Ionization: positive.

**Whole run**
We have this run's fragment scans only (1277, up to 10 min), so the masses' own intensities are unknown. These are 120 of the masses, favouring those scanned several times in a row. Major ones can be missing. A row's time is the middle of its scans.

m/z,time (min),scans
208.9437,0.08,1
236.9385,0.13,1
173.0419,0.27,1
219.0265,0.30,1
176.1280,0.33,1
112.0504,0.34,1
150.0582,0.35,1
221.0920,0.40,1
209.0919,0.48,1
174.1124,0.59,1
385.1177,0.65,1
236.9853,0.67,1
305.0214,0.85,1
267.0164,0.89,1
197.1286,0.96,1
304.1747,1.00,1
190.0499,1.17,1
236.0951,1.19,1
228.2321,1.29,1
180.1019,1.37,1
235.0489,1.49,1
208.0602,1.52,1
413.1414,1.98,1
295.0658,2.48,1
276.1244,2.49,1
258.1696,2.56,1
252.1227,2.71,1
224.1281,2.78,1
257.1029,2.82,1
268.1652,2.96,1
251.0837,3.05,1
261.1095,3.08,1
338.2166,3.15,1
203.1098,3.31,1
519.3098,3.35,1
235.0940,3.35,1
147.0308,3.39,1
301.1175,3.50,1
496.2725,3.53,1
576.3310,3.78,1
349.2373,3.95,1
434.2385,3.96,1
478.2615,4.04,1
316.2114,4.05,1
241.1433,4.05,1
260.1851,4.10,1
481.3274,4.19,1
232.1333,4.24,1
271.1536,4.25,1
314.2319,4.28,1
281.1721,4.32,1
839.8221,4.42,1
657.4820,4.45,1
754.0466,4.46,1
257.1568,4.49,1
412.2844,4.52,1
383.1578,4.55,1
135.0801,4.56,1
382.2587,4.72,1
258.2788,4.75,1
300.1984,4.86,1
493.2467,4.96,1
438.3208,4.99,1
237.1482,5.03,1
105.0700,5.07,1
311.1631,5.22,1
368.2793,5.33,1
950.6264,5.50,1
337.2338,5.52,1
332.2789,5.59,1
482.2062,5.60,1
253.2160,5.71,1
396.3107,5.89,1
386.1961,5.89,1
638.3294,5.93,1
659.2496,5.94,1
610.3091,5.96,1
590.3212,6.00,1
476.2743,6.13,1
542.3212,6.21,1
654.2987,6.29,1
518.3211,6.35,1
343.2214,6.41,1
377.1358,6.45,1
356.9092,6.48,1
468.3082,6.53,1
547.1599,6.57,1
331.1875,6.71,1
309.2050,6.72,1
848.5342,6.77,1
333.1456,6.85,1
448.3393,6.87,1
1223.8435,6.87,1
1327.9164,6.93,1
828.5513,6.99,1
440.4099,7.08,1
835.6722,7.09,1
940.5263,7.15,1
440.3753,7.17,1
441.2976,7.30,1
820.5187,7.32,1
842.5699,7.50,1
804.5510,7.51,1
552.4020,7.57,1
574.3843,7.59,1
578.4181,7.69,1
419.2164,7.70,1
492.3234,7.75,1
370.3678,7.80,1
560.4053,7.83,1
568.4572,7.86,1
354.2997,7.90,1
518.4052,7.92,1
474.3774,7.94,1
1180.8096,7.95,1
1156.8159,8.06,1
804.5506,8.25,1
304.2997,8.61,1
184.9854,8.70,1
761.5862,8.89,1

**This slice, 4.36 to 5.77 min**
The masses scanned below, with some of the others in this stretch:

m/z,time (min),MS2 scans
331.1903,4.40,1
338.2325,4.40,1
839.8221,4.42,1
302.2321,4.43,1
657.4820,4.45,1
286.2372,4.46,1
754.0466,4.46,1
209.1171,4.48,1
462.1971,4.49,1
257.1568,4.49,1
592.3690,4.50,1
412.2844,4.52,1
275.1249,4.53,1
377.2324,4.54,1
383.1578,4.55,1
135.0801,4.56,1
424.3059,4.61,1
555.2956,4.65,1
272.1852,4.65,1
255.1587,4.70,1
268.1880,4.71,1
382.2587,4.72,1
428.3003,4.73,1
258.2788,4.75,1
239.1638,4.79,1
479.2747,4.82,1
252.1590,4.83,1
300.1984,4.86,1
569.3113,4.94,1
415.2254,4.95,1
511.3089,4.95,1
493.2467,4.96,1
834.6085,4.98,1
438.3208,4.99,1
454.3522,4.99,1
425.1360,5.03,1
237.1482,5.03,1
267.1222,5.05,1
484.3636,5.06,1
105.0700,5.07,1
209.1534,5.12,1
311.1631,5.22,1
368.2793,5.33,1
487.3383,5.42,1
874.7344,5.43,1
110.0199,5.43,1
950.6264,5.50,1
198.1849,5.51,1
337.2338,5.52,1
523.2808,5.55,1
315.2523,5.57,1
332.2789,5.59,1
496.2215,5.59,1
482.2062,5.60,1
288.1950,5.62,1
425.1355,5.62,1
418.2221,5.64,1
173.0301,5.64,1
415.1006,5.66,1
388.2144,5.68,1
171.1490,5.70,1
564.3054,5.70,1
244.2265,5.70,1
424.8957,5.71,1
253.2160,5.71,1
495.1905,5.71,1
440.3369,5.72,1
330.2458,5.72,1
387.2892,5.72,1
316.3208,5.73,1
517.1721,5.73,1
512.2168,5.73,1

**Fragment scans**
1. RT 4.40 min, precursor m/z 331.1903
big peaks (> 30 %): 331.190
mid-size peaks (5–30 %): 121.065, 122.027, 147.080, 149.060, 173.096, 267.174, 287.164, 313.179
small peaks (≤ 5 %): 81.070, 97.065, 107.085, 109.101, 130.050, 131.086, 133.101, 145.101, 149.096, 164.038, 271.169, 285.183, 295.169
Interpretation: Ion C20H27O4+, likely [M+H]+ of C20H26O4; structure open.
Ranked candidates for C20H26O4 [M+H]+: 0.17 CC12CCC(=O)C=C1CCC1C2C(=O)CC2(C)C(C(=O)O)CCC12 (in silico) | 0.04 CC12C=CC(=O)CC1=CCC1C2CCC2(C)C1CCC2(O)C(=O)O | 0.79 something else
Peak formulas, by exact mass: m/z 331.190 C20H27O4+ precursor | m/z 313.179 C20H25O3+ | m/z 295.169 C20H23O2+ | m/z 287.164 C18H23O3+ | m/z 271.169 C18H23O2+ | m/z 267.174 C19H23O+ | m/z 173.096 C12H13O+ | m/z 149.096 C10H13O+ | m/z 149.060 C9H9O2+ | m/z 147.080 C10H11O+ | m/z 145.101 C11H13+ | m/z 133.101 C10H13+ | m/z 131.086 C10H11+ | m/z 121.065 C8H9O+ | m/z 109.101 C8H13+ | m/z 107.085 C8H11+ | m/z 97.065 C6H9O+ | m/z 81.070 C6H9+

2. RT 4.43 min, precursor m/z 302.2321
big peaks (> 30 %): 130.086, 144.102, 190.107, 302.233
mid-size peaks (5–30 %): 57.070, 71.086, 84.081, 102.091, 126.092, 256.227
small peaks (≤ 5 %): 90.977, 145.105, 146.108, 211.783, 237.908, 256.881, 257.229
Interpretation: Ion C16H32NO4+, likely [M+H]+ of C16H31NO4; structure open. Class: Carboxylic acids and derivatives.
Peak formulas, by exact mass: m/z 302.233 C16H32NO4+ precursor | m/z 256.227 C15H30NO2+ | m/z 190.107 C8H16NO4+ | m/z 144.102 C7H14NO2+ | m/z 130.086 C6H12NO2+ | m/z 126.092 C7H12NO+ | m/z 102.091 C5H12NO+ | m/z 84.081 C5H10N+ | m/z 71.086 C5H11+ | m/z 57.070 C4H9+

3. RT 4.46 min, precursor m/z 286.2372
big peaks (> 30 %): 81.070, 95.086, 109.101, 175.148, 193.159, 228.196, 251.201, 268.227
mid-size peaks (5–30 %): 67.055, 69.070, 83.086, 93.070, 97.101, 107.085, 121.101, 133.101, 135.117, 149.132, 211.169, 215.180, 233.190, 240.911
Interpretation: The ion is C16H32NO3+.
Peak formulas, by exact mass: m/z 268.227 C16H30NO2+ | m/z 251.201 C16H27O2+ | m/z 233.190 C16H25O+ | m/z 228.196 C13H26NO2+ | m/z 211.169 C13H23O2+ | m/z 193.159 C13H21O+ | m/z 175.148 C13H19+ | m/z 149.132 C11H17+ | m/z 135.117 C10H15+ | m/z 133.101 C10H13+ | m/z 121.101 C9H13+ | m/z 109.101 C8H13+ | m/z 107.085 C8H11+ | m/z 97.101 C7H13+ | m/z 95.086 C7H11+ | m/z 93.070 C7H9+ | m/z 83.086 C6H11+ | m/z 81.070 C6H9+ | m/z 69.070 C5H9+ | m/z 67.055 C5H7+

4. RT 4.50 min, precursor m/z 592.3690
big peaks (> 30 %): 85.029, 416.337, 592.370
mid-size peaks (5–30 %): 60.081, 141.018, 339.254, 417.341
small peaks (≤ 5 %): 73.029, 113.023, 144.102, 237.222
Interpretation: Ion C29H54NO11+, likely [M+H]+ of C29H53NO11; structure open.
Ranked candidates for C29H53NO11 [M+H]+: 0.17 C[N+](C)(C)CC(CC(=O)[O-])OC(=O)CCCCCCCCCCCCCCCOC1OC(C(=O)O)C(O)C(O)C1O (in silico) | 0.83 something else
Peak formulas, by exact mass: m/z 592.370 C29H54NO11+ precursor | m/z 416.337 C23H46NO5+ | m/z 339.254 C20H35O4+ | m/z 237.222 C16H29O+ | m/z 144.102 C7H14NO2+ | m/z 141.018 C6H5O4+ | m/z 85.029 C4H5O2+ | m/z 60.081 C3H10N+

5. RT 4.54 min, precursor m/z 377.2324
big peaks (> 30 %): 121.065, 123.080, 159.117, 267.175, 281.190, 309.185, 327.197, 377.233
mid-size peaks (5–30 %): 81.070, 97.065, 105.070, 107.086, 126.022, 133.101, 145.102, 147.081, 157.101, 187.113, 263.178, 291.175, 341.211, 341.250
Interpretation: The ion is C22H33O5+.
Peak formulas, by exact mass: m/z 377.233 C22H33O5+ precursor | m/z 341.211 C22H29O3+ | m/z 309.185 C21H25O2+ | m/z 291.175 C21H23O+ | m/z 281.190 C20H25O+ | m/z 267.175 C19H23O+ | m/z 159.117 C12H15+ | m/z 157.101 C12H13+ | m/z 147.081 C10H11O+ | m/z 145.102 C11H13+ | m/z 133.101 C10H13+ | m/z 123.080 C8H11O+ | m/z 121.065 C8H9O+ | m/z 107.086 C8H11+ | m/z 105.070 C8H9+ | m/z 97.065 C6H9O+ | m/z 81.070 C6H9+

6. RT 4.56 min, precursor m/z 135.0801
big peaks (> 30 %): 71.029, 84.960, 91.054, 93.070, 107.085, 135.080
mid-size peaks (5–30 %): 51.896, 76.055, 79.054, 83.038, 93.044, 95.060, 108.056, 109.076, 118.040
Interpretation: The ion is C9H11O+. A better scan would help confirm this.

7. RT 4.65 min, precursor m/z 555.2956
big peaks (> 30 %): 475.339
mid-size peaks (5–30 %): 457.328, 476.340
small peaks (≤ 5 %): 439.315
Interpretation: Ion C27H48NaO8S+, likely [M+Na]+ of C27H48O8S; structure open.
Peak formulas, by exact mass: m/z 475.339 C27H48NaO5+ | m/z 457.328 C27H46NaO4+

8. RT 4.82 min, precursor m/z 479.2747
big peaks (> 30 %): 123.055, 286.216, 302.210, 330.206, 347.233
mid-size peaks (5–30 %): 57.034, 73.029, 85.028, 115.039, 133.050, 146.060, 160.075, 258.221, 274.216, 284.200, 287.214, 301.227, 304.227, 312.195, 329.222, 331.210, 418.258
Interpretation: The ion is C25H39N2O7+.
Peak formulas, by exact mass: m/z 418.258 C24H36NO5+ | m/z 347.233 C20H31N2O3+ | m/z 330.206 C20H28NO3+ | m/z 329.222 C20H29N2O2+ | m/z 312.195 C20H26NO2+ | m/z 304.227 C19H30NO2+ | m/z 302.210 C19H28NO2+ | m/z 301.227 C19H29N2O+ | m/z 286.216 C19H28NO+ | m/z 284.200 C19H26NO+ | m/z 274.216 C18H28NO+ | m/z 258.221 C18H28N+ | m/z 160.075 C10H10NO+ | m/z 146.060 C9H8NO+ | m/z 133.050 C5H9O4+ | m/z 123.055 C6H7N2O+ | m/z 115.039 C5H7O3+ | m/z 85.028 C4H5O2+ | m/z 73.029 C3H5O2+ | m/z 57.034 C3H5O+

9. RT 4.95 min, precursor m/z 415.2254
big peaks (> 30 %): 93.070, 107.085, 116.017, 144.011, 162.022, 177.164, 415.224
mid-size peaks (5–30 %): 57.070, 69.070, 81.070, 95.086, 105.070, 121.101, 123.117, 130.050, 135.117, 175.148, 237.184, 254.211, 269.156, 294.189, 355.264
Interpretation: Best ion formula, uncertain: C20H35N2O5S+. Another ion of the same compound would help confirm this.
Peak formulas, by exact mass: m/z 415.224 C20H35N2O5S+ precursor | m/z 294.189 C17H28NOS+ | m/z 254.211 C15H28NO2+ | m/z 237.184 C15H25O2+ | m/z 177.164 C13H21+ | m/z 175.148 C13H19+ | m/z 162.022 C5H8NO3S+ | m/z 144.011 C5H6NO2S+ | m/z 135.117 C10H15+ | m/z 130.050 C5H8NO3+ | m/z 123.117 C9H15+ | m/z 121.101 C9H13+ | m/z 116.017 C4H6NOS+ | m/z 107.085 C8H11+ | m/z 105.070 C8H9+ | m/z 95.086 C7H11+ | m/z 93.070 C7H9+ | m/z 81.070 C6H9+ | m/z 69.070 C5H9+ | m/z 57.070 C4H9+

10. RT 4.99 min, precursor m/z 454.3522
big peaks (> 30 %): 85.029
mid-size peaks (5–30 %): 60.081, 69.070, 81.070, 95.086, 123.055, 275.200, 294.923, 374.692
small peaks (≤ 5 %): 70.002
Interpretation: Level 3: CAR 19:2;O | C26H47NO5 | [M+H]+.
Peak formulas, by exact mass: m/z 95.086 C7H11+ | m/z 85.029 C4H5O2+ | m/z 81.070 C6H9+ | m/z 69.070 C5H9+ | m/z 60.081 C3H10N+

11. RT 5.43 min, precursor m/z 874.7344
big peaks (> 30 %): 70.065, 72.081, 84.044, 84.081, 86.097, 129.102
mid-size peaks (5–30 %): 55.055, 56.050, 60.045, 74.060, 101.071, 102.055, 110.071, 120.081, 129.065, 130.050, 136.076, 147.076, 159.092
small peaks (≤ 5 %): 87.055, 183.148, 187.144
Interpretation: By mass alone: 159.092 C10H11N2+, 147.076 C5H11N2O3+, 136.076 C8H10NO+, 130.050 C5H8NO3+, 129.102 C6H13N2O+, 129.065 C5H9N2O2+, 120.081 C8H10N+, 110.071 C5H8N3+, 102.055 C4H8NO2+, 101.071 C4H9N2O+, 86.097 C5H12N+, 84.081 C5H10N+, 84.044 C4H6NO+, 74.060 C3H8NO+, 72.081 C4H10N+, 70.065 C4H8N+, 60.045 C2H6NO+, 56.050 C3H6N+, 55.055 C4H7+. Often a marker: 159.092 (tryptophan immonium), 120.081 (phenylalanine immonium), 110.071 (histidine immonium); isomers are possible. Formula: undetermined. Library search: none.

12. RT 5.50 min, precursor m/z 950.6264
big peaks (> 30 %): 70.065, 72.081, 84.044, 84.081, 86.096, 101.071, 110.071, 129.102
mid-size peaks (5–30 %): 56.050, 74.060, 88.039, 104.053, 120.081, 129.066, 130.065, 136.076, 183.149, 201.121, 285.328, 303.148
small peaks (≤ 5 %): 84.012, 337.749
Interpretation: By mass alone: 136.076 C8H10NO+, 130.065 C9H8N+, 129.102 C6H13N2O+, 129.066 C5H9N2O2+, 120.081 C8H10N+, 110.071 C5H8N3+, 101.071 C4H9N2O+, 88.039 C3H6NO2+, 86.096 C5H12N+, 84.081 C5H10N+, 84.044 C4H6NO+, 74.060 C3H8NO+, 72.081 C4H10N+, 70.065 C4H8N+, 56.050 C3H6N+. Often a marker: 120.081 (phenylalanine immonium), 110.071 (histidine immonium), 86.096 (leucine or isoleucine immonium); isomers are possible. Formula: undetermined. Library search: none.

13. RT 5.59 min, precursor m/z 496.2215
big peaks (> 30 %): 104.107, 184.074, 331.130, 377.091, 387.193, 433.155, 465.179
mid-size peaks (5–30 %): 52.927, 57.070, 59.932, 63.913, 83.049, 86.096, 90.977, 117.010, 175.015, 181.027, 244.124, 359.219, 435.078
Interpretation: Mass differences fit CH5N to 465.179. By mass alone: 104.107 C5H14NO+, 86.096 C5H12N+, 83.049 C5H7O+, 57.070 C4H9+. Often a marker: 104.107 (choline); isomers are possible. Formula: undetermined. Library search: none.

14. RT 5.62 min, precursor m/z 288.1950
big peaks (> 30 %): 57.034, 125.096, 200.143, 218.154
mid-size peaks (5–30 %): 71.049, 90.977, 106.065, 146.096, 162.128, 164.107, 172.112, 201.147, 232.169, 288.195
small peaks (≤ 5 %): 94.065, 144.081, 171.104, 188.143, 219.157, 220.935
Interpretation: Best ion formula, uncertain: C18H26NO2+. A better scan would help confirm this.
Peak formulas, by exact mass: m/z 288.195 C18H26NO2+ precursor | m/z 232.169 C15H22NO+ | m/z 218.154 C14H20NO+ | m/z 200.143 C14H18N+ | m/z 172.112 C12H14N+ | m/z 164.107 C10H14NO+ | m/z 162.128 C11H16N+ | m/z 146.096 C10H12N+ | m/z 125.096 C8H13O+ | m/z 106.065 C7H8N+ | m/z 71.049 C4H7O+ | m/z 57.034 C3H5O+

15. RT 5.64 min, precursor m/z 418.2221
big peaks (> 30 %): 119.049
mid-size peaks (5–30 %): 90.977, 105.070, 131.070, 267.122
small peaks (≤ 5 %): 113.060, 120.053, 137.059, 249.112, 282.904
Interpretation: Ion C23H32NO6+, likely [M+NH4]+ of C23H28O6; structure open.
Peak formulas, by exact mass: m/z 267.122 C14H19O5+ | m/z 131.070 C6H11O3+ | m/z 119.049 C8H7O+ | m/z 105.070 C8H9+

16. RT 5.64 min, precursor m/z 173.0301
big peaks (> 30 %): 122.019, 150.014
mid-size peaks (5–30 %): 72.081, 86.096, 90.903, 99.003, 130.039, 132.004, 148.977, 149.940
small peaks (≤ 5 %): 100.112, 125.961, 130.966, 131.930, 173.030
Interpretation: Formula: undetermined. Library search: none.

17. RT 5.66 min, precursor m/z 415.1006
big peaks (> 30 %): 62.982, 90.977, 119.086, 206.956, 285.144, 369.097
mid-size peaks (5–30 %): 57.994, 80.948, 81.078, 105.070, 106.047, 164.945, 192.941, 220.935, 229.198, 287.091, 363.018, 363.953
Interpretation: By mass alone: 119.086 C9H11+, 105.070 C8H9+. Formula: undetermined. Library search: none.

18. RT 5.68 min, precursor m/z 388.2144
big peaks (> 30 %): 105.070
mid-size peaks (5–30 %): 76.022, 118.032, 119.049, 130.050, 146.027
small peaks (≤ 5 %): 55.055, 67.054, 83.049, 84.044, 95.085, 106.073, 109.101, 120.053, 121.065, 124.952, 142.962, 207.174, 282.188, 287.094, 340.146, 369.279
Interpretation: Ion C19H34NO5S+, likely [M+H]+ of C19H33NO5S; structure open. A better scan would help confirm this.
Peak formulas, by exact mass: m/z 287.094 C13H19O5S+ | m/z 207.174 C14H23O+ | m/z 146.027 C5H8NO2S+ | m/z 130.050 C5H8NO3+ | m/z 119.049 C8H7O+ | m/z 118.032 C4H8NOS+ | m/z 109.101 C8H13+ | m/z 105.070 C8H9+ | m/z 95.085 C7H11+ | m/z 76.022 C2H6NS+

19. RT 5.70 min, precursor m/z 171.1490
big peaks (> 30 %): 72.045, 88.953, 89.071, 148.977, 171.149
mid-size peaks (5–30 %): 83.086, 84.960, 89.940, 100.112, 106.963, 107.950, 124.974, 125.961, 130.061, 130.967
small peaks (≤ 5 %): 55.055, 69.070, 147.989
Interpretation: Ion C9H19N2O+, likely [M+H]+ of C9H18N2O; structure open.

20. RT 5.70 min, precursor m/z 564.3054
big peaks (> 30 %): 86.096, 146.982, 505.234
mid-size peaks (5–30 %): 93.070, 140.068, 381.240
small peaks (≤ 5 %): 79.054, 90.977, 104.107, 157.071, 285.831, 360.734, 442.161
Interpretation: Probably LPC 20:5, C28H48NO7P, as [M+Na]+.
Peak formulas, by exact mass: m/z 505.234 C25H39NaO7P+ | m/z 146.982 C2H5NaO4P+ | m/z 140.068 C5H11NNaO2+ | m/z 93.070 C7H9+ | m/z 86.096 C5H12N+

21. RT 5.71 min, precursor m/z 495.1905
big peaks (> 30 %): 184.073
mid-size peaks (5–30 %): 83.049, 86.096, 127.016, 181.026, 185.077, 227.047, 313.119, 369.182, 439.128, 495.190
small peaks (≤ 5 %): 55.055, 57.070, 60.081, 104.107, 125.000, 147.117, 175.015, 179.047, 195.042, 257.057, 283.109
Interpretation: Reads as metal adduct ion. A better scan would help confirm this.

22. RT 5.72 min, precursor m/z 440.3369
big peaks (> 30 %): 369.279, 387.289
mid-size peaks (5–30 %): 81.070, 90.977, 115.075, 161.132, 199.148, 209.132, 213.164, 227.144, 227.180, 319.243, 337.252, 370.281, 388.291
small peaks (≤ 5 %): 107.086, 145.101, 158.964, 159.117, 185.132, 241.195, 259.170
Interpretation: C25H42O5, [M+NH4]+: Cholic Acid, Methyl Ester or an isomer (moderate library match). COC(=O)CCC(C)C1CCC2C3C(O)CC4CC(O)CCC4(C)C3CC(O)C12C.
Peak formulas, by exact mass: m/z 387.289 C25H39O3+ | m/z 369.279 C25H37O2+ | m/z 337.252 C24H33O+ | m/z 241.195 C18H25+ | m/z 213.164 C16H21+ | m/z 209.132 C16H17+ | m/z 199.148 C15H19+ | m/z 159.117 C12H15+ | m/z 115.075 C6H11O2+

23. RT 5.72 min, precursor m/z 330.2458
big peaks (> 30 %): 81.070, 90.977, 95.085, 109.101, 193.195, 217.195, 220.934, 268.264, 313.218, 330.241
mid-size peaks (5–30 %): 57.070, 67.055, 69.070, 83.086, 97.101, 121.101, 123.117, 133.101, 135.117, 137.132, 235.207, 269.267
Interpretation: Mass differences fit NH3 to 313.218. By mass alone: 137.132 C10H17+, 123.117 C9H15+, 121.101 C9H13+, 109.101 C8H13+, 97.101 C7H13+, 95.085 C7H11+, 83.086 C6H11+, 81.070 C6H9+, 69.070 C5H9+, 67.055 C5H7+, 57.070 C4H9+. Formula: undetermined. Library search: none.

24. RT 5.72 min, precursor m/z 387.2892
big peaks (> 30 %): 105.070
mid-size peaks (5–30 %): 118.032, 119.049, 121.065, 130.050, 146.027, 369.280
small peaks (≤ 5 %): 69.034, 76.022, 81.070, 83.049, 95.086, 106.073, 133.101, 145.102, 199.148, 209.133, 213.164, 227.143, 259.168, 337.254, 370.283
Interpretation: Comes out with scan 22, and the two masses fit one molecule, C25H42O5, as [M+NH4]+ there and [M+H-2H2O]+ here. That would make the ion C25H39O3+.
Peak formulas, by exact mass: m/z 369.280 C25H37O2+ | m/z 121.065 C8H9O+ | m/z 119.049 C8H7O+ | m/z 105.070 C8H9+

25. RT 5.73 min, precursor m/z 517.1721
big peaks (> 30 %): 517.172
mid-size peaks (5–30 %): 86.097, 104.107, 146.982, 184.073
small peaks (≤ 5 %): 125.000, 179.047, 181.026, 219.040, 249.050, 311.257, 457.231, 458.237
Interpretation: By mass alone: 104.107 C5H14NO+, 86.097 C5H12N+. Often a marker: 104.107 (choline); isomers are possible. Formula: undetermined. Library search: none.

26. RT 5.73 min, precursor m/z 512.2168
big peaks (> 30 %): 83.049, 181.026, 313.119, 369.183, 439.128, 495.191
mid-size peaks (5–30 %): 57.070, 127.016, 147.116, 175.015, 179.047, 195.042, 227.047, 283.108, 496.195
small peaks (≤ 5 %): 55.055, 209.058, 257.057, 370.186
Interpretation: Mass differences fit NH3 to 495.191. Candidate ion formulas, none certain: C21H40NO9P2+, score 0.78; C26H34F3NO4P+, score 0.13. Assuming C21H40NO9P2+: peaks explained: 495.191 C21H37O9P2+, 439.128 C17H29O9P2+, 369.183 C19H30O5P+, 313.119 C15H22O5P+, 283.108 C14H20O4P+, 227.047 C10H12O4P+, 209.058 C7H14O5P+, 195.042 C6H12O5P+, 181.026 C5H10O5P+, 179.047 C6H12O4P+, 175.015 C6H8O4P+, 147.116 C11H15+, 127.016 C2H8O4P+, 83.049 C5H7O+, 57.070 C4H9+. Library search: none.

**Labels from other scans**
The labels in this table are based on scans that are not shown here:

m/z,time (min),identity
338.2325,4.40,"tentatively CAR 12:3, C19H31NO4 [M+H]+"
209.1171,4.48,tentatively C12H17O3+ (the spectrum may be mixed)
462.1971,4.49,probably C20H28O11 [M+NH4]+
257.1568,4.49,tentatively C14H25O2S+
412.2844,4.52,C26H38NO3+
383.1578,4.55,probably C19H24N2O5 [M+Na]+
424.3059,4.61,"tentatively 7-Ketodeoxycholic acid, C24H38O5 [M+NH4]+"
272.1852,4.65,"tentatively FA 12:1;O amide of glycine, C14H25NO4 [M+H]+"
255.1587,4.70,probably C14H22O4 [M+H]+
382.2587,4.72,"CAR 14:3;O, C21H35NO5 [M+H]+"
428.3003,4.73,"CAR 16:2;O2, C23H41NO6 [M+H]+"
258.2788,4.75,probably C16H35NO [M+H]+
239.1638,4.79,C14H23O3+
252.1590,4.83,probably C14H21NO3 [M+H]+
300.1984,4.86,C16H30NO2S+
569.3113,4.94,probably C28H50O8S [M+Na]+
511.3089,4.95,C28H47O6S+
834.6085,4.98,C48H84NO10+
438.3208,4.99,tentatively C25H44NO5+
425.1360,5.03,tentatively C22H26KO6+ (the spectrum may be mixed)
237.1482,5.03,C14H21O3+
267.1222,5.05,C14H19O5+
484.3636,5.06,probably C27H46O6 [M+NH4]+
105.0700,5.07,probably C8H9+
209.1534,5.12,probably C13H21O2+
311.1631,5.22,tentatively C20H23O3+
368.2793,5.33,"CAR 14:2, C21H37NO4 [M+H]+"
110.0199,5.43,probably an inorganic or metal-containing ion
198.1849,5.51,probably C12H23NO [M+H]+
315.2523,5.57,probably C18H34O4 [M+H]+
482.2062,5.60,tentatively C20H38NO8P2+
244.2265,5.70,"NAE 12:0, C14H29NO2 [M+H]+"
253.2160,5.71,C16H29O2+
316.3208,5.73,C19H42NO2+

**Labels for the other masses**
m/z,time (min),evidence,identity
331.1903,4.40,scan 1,probably C20H26O4 [M+H]+
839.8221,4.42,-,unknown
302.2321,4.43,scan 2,probably C16H31NO4 [M+H]+
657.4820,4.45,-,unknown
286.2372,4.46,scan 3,C16H32NO3+
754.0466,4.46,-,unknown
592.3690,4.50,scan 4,probably C29H53NO11 [M+H]+
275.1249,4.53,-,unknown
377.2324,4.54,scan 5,C22H33O5+
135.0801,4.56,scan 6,probably C9H11O+
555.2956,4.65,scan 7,probably C27H48O8S [M+Na]+
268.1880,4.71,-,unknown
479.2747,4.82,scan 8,C25H39N2O7+
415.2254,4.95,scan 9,tentatively C20H35N2O5S+
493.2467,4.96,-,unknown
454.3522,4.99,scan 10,"CAR 19:2;O, C26H47NO5 [M+H]+"
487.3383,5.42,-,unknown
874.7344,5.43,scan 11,unknown
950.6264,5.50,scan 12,unknown
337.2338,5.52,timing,probably [M+Na]+ of the molecule that gives 315.2523 (C18H34O4)
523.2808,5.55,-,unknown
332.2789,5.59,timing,probably [M+NH4]+ of the molecule that gives 315.2523 (C18H34O4)
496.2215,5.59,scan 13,unknown
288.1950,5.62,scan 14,tentatively C18H26NO2+
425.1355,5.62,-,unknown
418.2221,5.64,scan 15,probably C23H28O6 [M+NH4]+
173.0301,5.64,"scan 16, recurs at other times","unknown (perhaps background, or a peak's tail)"
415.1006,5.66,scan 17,unknown
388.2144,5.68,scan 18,probably C19H33NO5S [M+H]+
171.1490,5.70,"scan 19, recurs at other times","probably C9H18N2O [M+H]+ (perhaps background, or a peak's tail)"
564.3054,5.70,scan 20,"likely LPC 20:5, C28H48NO7P [M+Na]+"
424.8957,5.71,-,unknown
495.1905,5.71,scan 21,probably a metal adduct ion
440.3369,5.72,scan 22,"tentatively Cholic Acid, Methyl Ester or an isomer, C25H42O5 [M+NH4]+"
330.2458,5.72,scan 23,unknown
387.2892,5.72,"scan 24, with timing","probably [M+H-2H2O]+ of the molecule that gives 440.3369 (tentatively Cholic Acid, Methyl Ester or an isomer)"
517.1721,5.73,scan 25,unknown
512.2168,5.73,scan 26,unknown

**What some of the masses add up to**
- At 5.57 min, 3 masses probably come from one molecule, C18H34O4: 315.2523 [M+H]+, 337.2338 [M+Na]+ and 332.2789 [M+NH4]+.
- At 5.72 min, 2 masses probably come from one molecule, tentatively Cholic Acid, Methyl Ester or an isomer (C25H42O5): 440.3369 [M+NH4]+ and 387.2892 [M+H-2H2O]+.